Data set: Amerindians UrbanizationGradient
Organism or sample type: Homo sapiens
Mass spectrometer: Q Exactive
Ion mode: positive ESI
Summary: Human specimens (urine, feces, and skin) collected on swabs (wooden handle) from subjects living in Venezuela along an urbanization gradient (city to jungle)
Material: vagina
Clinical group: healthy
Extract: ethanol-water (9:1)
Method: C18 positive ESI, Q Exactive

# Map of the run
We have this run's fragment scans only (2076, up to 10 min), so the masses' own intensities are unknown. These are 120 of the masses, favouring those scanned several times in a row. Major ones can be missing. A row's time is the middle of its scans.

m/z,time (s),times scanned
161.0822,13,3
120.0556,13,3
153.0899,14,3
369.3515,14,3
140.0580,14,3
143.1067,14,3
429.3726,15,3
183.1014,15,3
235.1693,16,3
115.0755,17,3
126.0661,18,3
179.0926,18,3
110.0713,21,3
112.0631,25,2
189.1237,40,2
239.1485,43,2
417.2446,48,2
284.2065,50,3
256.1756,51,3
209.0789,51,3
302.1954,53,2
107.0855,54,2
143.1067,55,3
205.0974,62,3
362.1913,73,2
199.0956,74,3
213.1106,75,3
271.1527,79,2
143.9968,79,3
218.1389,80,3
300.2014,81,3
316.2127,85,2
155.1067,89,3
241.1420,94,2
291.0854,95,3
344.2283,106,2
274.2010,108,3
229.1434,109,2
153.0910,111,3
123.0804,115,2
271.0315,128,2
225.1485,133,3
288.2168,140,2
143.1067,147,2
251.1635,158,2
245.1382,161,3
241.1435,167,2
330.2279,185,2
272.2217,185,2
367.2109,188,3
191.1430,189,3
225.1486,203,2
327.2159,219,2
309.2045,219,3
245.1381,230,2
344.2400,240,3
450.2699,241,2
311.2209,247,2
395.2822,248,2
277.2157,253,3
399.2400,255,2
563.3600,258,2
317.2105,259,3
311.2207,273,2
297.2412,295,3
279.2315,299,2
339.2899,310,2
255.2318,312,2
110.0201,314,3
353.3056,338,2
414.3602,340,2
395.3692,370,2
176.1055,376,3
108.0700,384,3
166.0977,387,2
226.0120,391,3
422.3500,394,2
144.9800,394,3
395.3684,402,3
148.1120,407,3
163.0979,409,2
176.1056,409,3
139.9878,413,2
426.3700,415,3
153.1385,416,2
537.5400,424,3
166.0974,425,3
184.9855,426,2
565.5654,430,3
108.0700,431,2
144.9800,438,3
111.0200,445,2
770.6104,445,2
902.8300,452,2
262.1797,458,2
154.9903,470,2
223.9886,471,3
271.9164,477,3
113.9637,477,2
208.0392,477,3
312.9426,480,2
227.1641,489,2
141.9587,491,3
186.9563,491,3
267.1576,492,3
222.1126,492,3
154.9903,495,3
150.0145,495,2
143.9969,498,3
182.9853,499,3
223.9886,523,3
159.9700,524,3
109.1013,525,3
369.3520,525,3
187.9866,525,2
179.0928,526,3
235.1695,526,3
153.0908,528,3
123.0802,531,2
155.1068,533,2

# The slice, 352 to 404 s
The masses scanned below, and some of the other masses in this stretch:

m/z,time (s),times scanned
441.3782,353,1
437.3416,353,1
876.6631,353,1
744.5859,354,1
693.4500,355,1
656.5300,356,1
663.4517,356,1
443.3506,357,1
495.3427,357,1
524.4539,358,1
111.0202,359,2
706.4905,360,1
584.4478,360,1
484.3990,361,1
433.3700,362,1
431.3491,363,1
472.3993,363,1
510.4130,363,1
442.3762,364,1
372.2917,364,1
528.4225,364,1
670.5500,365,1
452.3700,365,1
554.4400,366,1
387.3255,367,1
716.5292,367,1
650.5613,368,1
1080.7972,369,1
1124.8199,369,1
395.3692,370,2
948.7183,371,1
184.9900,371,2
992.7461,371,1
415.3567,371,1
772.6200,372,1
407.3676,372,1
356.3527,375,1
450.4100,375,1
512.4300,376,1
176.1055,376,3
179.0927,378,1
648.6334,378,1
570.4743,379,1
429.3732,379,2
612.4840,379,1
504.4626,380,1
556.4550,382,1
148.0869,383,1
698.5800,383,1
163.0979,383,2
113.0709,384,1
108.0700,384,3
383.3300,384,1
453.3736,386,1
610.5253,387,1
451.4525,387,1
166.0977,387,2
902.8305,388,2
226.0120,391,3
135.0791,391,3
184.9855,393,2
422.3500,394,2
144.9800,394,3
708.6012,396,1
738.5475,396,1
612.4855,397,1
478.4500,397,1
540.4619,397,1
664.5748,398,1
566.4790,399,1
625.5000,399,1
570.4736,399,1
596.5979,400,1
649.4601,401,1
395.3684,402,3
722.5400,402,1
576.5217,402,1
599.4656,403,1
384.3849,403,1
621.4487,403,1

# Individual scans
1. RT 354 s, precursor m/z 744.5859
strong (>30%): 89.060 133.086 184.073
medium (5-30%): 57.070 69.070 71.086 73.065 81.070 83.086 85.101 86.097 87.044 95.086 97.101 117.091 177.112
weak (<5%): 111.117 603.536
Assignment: Lipid: PC O-34:2 (C42H82NO7P, [M+H]+). Sum composition; the individual chains are not resolved.
Peak formulas, by exact mass:
  57.070: C4H9+
  69.070: C5H9+
  71.086: C5H11+
  73.065: C4H9O+
  81.070: C6H9+
  83.086: C6H11+
  85.101: C6H13+
  86.097: C5H12N+
  87.044: C4H7O2+
  95.086: C7H11+
  97.101: C7H13+
  111.117: C8H15+
  117.091: C6H13O2+
  184.073: C5H15NO4P+
  603.536: C39H71O4+

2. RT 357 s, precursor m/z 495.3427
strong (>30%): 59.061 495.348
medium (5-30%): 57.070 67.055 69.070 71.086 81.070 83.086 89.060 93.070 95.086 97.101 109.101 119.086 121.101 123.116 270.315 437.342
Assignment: Tentative composition C30H48NaO4+. Another ion of the same compound would help confirm this.
Peak formulas, by exact mass:
  57.070: C4H9+
  67.055: C5H7+
  69.070: C5H9+
  71.086: C5H11+
  81.070: C6H9+
  83.086: C6H11+
  93.070: C7H9+
  95.086: C7H11+
  97.101: C7H13+
  109.101: C8H13+
  119.086: C9H11+
  123.116: C9H15+
  495.348: C30H48NaO4+ precursor

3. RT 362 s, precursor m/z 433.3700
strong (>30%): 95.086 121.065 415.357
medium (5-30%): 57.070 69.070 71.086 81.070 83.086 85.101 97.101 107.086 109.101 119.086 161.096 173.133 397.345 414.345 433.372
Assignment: Tentative composition C28H49O3+. Another ion of the same compound would help confirm this.
Peak formulas, by exact mass:
  57.070: C4H9+
  69.070: C5H9+
  71.086: C5H11+
  81.070: C6H9+
  83.086: C6H11+
  85.101: C6H13+
  95.086: C7H11+
  97.101: C7H13+
  107.086: C8H11+
  109.101: C8H13+
  119.086: C9H11+
  121.065: C8H9O+
  161.096: C11H13O+
  173.133: C13H17+
  397.345: C28H45O+
  415.357: C28H47O2+
  433.372: C28H49O3+ precursor

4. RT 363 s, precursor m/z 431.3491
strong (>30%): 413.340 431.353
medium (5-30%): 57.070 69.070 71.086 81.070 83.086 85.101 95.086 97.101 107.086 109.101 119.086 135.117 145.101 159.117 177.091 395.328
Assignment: Likely formula C28H46O3 ([M+H]+, ion C28H47O3+).
Peak formulas, by exact mass:
  57.070: C4H9+
  69.070: C5H9+
  71.086: C5H11+
  81.070: C6H9+
  83.086: C6H11+
  85.101: C6H13+
  95.086: C7H11+
  97.101: C7H13+
  107.086: C8H11+
  109.101: C8H13+
  119.086: C9H11+
  135.117: C10H15+
  145.101: C11H13+
  159.117: C12H15+
  177.091: C11H13O2+
  413.340: C28H45O2+
  431.353: C28H47O3+ precursor

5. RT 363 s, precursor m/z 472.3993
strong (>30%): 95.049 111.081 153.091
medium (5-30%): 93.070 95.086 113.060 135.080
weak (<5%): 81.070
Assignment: Tentative composition C27H54NO5+. A better scan would help confirm this.
Peak formulas, by exact mass:
  81.070: C6H9+
  93.070: C7H9+
  95.049: C6H7O+
  95.086: C7H11+
  111.081: C7H11O+
  113.060: C6H9O2+
  135.080: C9H11O+
  153.091: C9H13O2+

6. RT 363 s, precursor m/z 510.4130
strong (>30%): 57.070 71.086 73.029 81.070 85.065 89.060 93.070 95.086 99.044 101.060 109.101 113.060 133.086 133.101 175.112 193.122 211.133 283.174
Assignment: Tentative composition C30H56NO5+. Another ion of the same compound would help confirm this.
Peak formulas, by exact mass:
  57.070: C4H9+
  71.086: C5H11+
  73.029: C3H5O2+
  81.070: C6H9+
  85.065: C5H9O+
  93.070: C7H9+
  95.086: C7H11+
  99.044: C5H7O2+
  101.060: C5H9O2+
  109.101: C8H13+
  113.060: C6H9O2+
  175.112: C12H15O+
  193.122: C12H17O2+
  211.133: C12H19O3+

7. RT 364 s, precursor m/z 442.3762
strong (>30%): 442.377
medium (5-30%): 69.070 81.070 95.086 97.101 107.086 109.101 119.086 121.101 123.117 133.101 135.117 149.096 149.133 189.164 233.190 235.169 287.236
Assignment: Tentative composition C30H49O2+. What was isolated is the M+1 isotope of that ion.

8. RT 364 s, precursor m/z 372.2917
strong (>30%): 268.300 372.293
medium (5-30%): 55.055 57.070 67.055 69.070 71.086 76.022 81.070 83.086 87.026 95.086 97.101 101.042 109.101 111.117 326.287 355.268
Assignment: Likely formula C21H41NO2S ([M+H]+, ion C21H42NO2S+). Likely class: Carboxylic acids and derivatives.
Peak formulas, by exact mass:
  55.055: C4H7+
  57.070: C4H9+
  67.055: C5H7+
  69.070: C5H9+
  71.086: C5H11+
  76.022: C2H6NS+
  81.070: C6H9+
  83.086: C6H11+
  87.026: C4H7S+
  95.086: C7H11+
  97.101: C7H13+
  101.042: C5H9S+
  109.101: C8H13+
  111.117: C8H15+
  268.300: C18H38N+
  326.287: C20H40NS+
  355.268: C21H39O2S+
  372.293: C21H42NO2S+ precursor
Candidates for C21H41NO2S [M+H]+, with the chance of each:
  CCCCCCCCCCCCCCCCCC1NC(C(=O)O)CS1 (in silico) (20%)
  not listed (80%)

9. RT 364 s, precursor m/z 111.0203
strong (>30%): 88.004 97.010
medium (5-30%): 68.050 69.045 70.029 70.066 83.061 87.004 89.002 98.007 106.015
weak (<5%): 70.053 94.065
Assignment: Unknown.

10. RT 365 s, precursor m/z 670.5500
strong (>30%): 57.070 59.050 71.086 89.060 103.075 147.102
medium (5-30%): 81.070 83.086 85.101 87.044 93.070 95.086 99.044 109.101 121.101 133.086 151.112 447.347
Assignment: Likely formula C35H72O10 ([M+NH4]+, ion C35H76NO10+). A better scan would help confirm this.
Peak formulas, by exact mass:
  57.070: C4H9+
  59.050: C3H7O+
  71.086: C5H11+
  81.070: C6H9+
  83.086: C6H11+
  85.101: C6H13+
  87.044: C4H7O2+
  93.070: C7H9+
  95.086: C7H11+
  99.044: C5H7O2+
  103.075: C5H11O2+
  109.101: C8H13+
  147.102: C7H15O3+
  151.112: C10H15O+
Candidates for C35H72O10 [M+NH4]+, with the chance of each:
  CCCCCCCCCCCCOCC(C)OCC(C)OCC(C)OCC(C)OCC(C)OCCOCCOCCOCCO (31%)
  not listed (69%)

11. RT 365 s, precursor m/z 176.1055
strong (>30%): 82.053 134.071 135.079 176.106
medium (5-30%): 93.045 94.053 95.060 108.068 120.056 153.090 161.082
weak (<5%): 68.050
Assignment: Unassigned.

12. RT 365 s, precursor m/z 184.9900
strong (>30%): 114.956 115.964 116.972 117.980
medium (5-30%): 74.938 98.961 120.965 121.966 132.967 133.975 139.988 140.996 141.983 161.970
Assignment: Reads as inorganic or metal-containing ion.

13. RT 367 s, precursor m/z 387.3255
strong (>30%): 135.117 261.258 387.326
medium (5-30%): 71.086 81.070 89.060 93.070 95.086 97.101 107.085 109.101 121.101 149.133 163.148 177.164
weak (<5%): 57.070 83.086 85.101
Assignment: Tentative composition C26H43O2+.
Peak formulas, by exact mass:
  57.070: C4H9+
  71.086: C5H11+
  81.070: C6H9+
  83.086: C6H11+
  85.101: C6H13+
  93.070: C7H9+
  95.086: C7H11+
  97.101: C7H13+
  107.085: C8H11+
  109.101: C8H13+
  135.117: C10H15+
  149.133: C11H17+
  163.148: C12H19+
  177.164: C13H21+
  261.258: C19H33+
  387.326: C26H43O2+ precursor

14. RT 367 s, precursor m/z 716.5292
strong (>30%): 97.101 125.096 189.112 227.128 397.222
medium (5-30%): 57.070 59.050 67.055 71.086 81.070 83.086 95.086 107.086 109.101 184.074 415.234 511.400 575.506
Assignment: The ion is C39H74NO10+. Likely class: Glycerolipids.
Peak formulas, by exact mass:
  57.070: C4H9+
  59.050: C3H7O+
  67.055: C5H7+
  71.086: C5H11+
  81.070: C6H9+
  83.086: C6H11+
  95.086: C7H11+
  97.101: C7H13+
  107.086: C8H11+
  109.101: C8H13+
  189.112: C9H17O4+
  227.128: C12H19O4+
  415.234: C21H35O8+
  511.400: C30H55O6+
  575.506: C37H67O4+

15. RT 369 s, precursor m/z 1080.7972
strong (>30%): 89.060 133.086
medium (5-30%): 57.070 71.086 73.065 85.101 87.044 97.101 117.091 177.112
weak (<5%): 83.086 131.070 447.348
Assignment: Likely formula C54H110O19 ([M+NH4]+, ion C54H114NO19+). Likely class: Organooxygen compounds.
Peak formulas, by exact mass:
  57.070: C4H9+
  71.086: C5H11+
  73.065: C4H9O+
  83.086: C6H11+
  85.101: C6H13+
  87.044: C4H7O2+
  89.060: C4H9O2+
  97.101: C7H13+
  117.091: C6H13O2+
  131.070: C6H11O3+
  177.112: C8H17O4+
  447.348: C28H47O4+
Candidates for C54H110O19 [M+NH4]+, with the chance of each:
  CCCCCCCCCCCCCCCCCCOCCOCCOCCOCCOCCOCCOCCOCCOCCOCCOCCOCCOCCOCCOCCOCCOCCOCCO (44%)
  not listed (56%)

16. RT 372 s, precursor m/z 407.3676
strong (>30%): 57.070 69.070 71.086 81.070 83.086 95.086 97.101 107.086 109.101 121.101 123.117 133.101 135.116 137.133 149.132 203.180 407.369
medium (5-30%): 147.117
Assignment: The ion is C30H47+.
Peak formulas, by exact mass:
  57.070: C4H9+
  69.070: C5H9+
  71.086: C5H11+
  81.070: C6H9+
  83.086: C6H11+
  95.086: C7H11+
  97.101: C7H13+
  107.086: C8H11+
  109.101: C8H13+
  123.117: C9H15+
  135.116: C10H15+
  137.133: C10H17+
  147.117: C11H15+
  149.132: C11H17+
  203.180: C15H23+
  407.369: C30H47+ precursor

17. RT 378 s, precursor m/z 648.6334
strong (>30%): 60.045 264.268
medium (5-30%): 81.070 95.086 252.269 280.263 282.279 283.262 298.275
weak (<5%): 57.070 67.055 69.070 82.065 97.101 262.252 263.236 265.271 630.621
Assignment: Likely the lipid Cer 42:2;O2 (C42H81NO3, [M+H]+).
Peak formulas, by exact mass:
  57.070: C4H9+
  60.045: C2H6NO+
  67.055: C5H7+
  69.070: C5H9+
  81.070: C6H9+
  82.065: C5H8N+
  95.086: C7H11+
  97.101: C7H13+
  252.269: C17H34N+
  262.252: C18H32N+
  263.236: C18H31O+
  264.268: C18H34N+
  280.263: C18H34NO+
  282.279: C18H36NO+
  283.262: C18H35O2+
  298.275: C18H36NO2+
  630.621: C42H80NO2+

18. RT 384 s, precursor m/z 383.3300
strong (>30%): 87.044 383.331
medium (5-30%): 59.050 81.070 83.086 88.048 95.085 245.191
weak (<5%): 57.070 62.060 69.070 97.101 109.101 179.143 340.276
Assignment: The ion is C27H43O+.

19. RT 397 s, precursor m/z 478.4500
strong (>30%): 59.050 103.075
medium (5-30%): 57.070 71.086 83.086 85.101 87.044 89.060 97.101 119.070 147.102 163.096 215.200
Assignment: Fragments with one fitting formula: 119.070 C5H11O3+, 97.101 C7H13+, 89.060 C4H9O2+, 87.044 C4H7O2+, 85.101 C6H13+, 83.086 C6H11+, 71.086 C5H11+, 59.050 C3H7O+, 57.070 C4H9+.

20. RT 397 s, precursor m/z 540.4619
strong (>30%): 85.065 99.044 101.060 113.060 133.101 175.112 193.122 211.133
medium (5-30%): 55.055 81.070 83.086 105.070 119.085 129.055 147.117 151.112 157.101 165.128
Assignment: Tentative composition C32H62NO5+.
Peak formulas, by exact mass:
  55.055: C4H7+
  81.070: C6H9+
  83.086: C6H11+
  85.065: C5H9O+
  99.044: C5H7O2+
  101.060: C5H9O2+
  105.070: C8H9+
  113.060: C6H9O2+
  119.085: C9H11+
  129.055: C6H9O3+
  147.117: C11H15+
  151.112: C10H15O+
  157.101: C12H13+
  165.128: C11H17O+
  175.112: C12H15O+
  193.122: C12H17O2+
  211.133: C12H19O3+

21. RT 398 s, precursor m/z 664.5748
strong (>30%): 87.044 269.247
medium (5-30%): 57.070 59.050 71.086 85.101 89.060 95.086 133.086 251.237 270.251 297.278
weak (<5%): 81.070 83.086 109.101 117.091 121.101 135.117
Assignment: Fragments with one fitting formula: 95.086 C7H11+, 89.060 C4H9O2+, 87.044 C4H7O2+, 85.101 C6H13+, 71.086 C5H11+, 59.050 C3H7O+, 57.070 C4H9+.

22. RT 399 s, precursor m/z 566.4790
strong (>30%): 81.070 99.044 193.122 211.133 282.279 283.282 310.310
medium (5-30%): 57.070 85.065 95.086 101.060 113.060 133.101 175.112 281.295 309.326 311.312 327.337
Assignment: Fragments with one fitting formula: 95.086 C7H11+, 85.065 C5H9O+, 81.070 C6H9+, 57.070 C4H9+.

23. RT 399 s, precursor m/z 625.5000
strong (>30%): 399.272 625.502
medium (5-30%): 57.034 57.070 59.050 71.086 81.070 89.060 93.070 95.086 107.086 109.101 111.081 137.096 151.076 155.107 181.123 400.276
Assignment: Fragments with one fitting formula: 111.081 C7H11O+, 109.101 C8H13+, 107.086 C8H11+, 95.086 C7H11+, 93.070 C7H9+, 89.060 C4H9O2+, 81.070 C6H9+, 71.086 C5H11+, 59.050 C3H7O+, 57.070 C4H9+, 57.034 C3H5O+.

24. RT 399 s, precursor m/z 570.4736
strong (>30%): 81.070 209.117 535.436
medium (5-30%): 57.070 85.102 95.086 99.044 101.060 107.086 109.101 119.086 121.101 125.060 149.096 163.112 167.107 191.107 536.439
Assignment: Tentative composition C33H64NO6+. Another ion of the same compound would help confirm this.
Peak formulas, by exact mass:
  57.070: C4H9+
  81.070: C6H9+
  85.102: C6H13+
  95.086: C7H11+
  99.044: C5H7O2+
  101.060: C5H9O2+
  107.086: C8H11+
  109.101: C8H13+
  119.086: C9H11+
  125.060: C7H9O2+
  149.096: C10H13O+
  163.112: C11H15O+
  167.107: C10H15O2+
  191.107: C12H15O2+
  209.117: C12H17O3+
  535.436: C33H59O5+

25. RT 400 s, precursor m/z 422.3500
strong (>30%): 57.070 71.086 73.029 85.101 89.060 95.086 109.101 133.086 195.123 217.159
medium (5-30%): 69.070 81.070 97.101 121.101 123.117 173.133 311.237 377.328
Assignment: Likely formula C22H44O6 ([M+NH4]+, ion C22H48NO6+). Likely class: Carboxylic acids and derivatives.
Peak formulas, by exact mass:
  57.070: C4H9+
  69.070: C5H9+
  71.086: C5H11+
  73.029: C3H5O2+
  81.070: C6H9+
  85.101: C6H13+
  95.086: C7H11+
  97.101: C7H13+
  109.101: C8H13+
  123.117: C9H15+
  173.133: C13H17+
  195.123: C8H19O5+
  217.159: C15H21O+
  377.328: C21H45O5+
Candidates for C22H44O6 [M+NH4]+, with the chance of each:
  CCCCCCCCCCCCCOCCOCCOCCOCCOC=O (in silico) (20%)
  not listed (80%)

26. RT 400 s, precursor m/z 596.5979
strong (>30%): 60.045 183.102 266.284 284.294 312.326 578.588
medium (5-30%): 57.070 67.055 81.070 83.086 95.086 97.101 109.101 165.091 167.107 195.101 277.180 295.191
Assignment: Likely formula C38H77NO3 ([M+H]+, ion C38H78NO3+). Likely class: Sphingolipids.
Peak formulas, by exact mass:
  57.070: C4H9+
  60.045: C2H6NO+
  67.055: C5H7+
  81.070: C6H9+
  83.086: C6H11+
  95.086: C7H11+
  97.101: C7H13+
  109.101: C8H13+
  167.107: C10H15O2+
  266.284: C18H36N+
  284.294: C18H38NO+
  312.326: C20H42NO+
  578.588: C38H76NO2+

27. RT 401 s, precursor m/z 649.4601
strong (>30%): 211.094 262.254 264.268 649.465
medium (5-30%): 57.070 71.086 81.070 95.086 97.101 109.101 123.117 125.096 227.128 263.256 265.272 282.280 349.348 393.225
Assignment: Fragments with one fitting formula: 123.117 C9H15+, 109.101 C8H13+, 97.101 C7H13+, 95.086 C7H11+, 81.070 C6H9+, 71.086 C5H11+, 57.070 C4H9+.

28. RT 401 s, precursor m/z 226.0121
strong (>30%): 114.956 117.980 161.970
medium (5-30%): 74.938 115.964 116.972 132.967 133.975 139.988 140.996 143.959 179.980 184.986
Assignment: Reads as inorganic or metal-containing ion.

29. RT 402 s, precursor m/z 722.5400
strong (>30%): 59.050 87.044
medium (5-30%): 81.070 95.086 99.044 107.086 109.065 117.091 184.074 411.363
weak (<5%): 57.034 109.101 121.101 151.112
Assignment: Fragments with one fitting formula: 107.086 C8H11+, 95.086 C7H11+, 87.044 C4H7O2+, 81.070 C6H9+, 59.050 C3H7O+.

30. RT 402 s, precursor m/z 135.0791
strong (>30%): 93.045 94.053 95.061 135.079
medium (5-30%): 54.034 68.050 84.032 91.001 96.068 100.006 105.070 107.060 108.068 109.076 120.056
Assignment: Losses from the precursor: HCN to 108.068. Fragments with one fitting formula: 120.056 C6H6N3+, 107.060 C6H7N2+, 105.070 C8H9+, 95.061 C5H7N2+, 93.045 C5H5N2+, 68.050 C4H6N+.

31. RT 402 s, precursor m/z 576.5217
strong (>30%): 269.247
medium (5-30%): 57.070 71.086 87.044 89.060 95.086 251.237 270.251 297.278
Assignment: Fragments with one fitting formula: 95.086 C7H11+, 89.060 C4H9O2+, 87.044 C4H7O2+, 71.086 C5H11+, 57.070 C4H9+. Tentative formulas, best first: C33H70NO6+ 0.43.

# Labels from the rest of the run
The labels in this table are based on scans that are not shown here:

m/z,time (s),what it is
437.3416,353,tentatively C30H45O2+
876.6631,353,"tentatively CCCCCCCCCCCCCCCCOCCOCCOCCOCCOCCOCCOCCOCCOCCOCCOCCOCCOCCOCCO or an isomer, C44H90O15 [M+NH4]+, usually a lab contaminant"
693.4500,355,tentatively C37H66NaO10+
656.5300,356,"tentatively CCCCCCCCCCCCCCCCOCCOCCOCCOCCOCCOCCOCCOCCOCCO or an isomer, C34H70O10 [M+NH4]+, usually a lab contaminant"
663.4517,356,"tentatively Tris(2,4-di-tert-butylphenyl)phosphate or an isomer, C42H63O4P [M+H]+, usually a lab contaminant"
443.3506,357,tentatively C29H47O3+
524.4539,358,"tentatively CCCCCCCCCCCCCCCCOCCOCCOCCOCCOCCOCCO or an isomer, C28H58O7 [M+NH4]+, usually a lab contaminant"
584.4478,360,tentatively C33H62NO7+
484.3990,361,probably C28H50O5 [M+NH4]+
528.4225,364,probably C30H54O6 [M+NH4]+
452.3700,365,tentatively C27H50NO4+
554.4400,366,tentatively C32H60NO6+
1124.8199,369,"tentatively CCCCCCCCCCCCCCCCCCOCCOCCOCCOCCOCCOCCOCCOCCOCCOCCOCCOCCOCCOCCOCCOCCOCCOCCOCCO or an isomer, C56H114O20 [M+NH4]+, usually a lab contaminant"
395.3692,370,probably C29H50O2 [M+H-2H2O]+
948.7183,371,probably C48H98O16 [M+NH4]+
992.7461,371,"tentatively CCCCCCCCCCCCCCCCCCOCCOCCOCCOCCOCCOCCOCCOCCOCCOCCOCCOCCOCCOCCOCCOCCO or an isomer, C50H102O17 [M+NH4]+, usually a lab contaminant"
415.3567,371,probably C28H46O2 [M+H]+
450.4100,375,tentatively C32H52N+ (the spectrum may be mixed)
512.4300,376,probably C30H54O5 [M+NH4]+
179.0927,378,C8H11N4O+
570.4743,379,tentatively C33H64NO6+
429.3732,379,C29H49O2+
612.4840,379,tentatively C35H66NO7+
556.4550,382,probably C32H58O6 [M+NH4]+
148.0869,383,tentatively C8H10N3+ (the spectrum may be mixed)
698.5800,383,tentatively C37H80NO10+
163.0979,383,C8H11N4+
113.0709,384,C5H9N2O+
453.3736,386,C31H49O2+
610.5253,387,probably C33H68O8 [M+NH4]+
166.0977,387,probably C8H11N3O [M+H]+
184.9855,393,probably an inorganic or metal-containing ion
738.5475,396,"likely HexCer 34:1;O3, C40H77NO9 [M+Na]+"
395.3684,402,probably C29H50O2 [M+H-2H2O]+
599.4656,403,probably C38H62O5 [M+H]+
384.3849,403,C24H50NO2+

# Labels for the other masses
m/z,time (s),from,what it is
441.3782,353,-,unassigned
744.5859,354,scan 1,"PC O-34:2, C42H82NO7P [M+H]+"
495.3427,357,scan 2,tentatively C30H48NaO4+
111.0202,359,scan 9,unassigned
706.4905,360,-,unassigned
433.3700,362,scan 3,tentatively C28H49O3+
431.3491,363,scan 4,probably C28H46O3 [M+H]+
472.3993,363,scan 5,tentatively C27H54NO5+
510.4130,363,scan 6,tentatively C30H56NO5+
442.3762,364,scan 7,perhaps an isotope peak of C30H49O2+
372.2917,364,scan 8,probably C21H41NO2S [M+H]+
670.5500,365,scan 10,probably C35H72O10 [M+NH4]+
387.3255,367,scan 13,tentatively C26H43O2+
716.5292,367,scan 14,C39H74NO10+
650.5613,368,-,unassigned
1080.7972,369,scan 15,probably C54H110O19 [M+NH4]+
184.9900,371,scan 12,probably an inorganic or metal-containing ion
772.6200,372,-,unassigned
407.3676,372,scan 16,C30H47+
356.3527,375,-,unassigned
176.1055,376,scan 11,unassigned
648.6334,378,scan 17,"likely Cer 42:2;O2, C42H81NO3 [M+H]+"
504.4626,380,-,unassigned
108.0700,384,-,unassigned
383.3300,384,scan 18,probably C27H43O+
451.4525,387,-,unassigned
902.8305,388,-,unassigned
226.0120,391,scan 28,probably an inorganic or metal-containing ion
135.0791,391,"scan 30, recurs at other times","unassigned (perhaps background, or a peak's tail)"
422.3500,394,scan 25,probably C22H44O6 [M+NH4]+
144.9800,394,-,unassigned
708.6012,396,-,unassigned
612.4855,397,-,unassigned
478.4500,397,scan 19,unassigned
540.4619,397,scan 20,tentatively C32H62NO5+
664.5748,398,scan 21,unassigned
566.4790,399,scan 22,unassigned
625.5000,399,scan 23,unassigned
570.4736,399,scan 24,tentatively C33H64NO6+
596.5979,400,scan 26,probably C38H77NO3 [M+H]+
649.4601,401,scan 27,unassigned
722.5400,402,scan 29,unassigned
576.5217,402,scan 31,unassigned
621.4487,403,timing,probably [M+Na]+ of the molecule that gives 599.4656 (C38H62O5)

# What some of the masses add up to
- At 403 s, 2 masses probably come from one molecule, C38H62O5: 599.4656 [M+H]+ and 621.4487 [M+Na]+.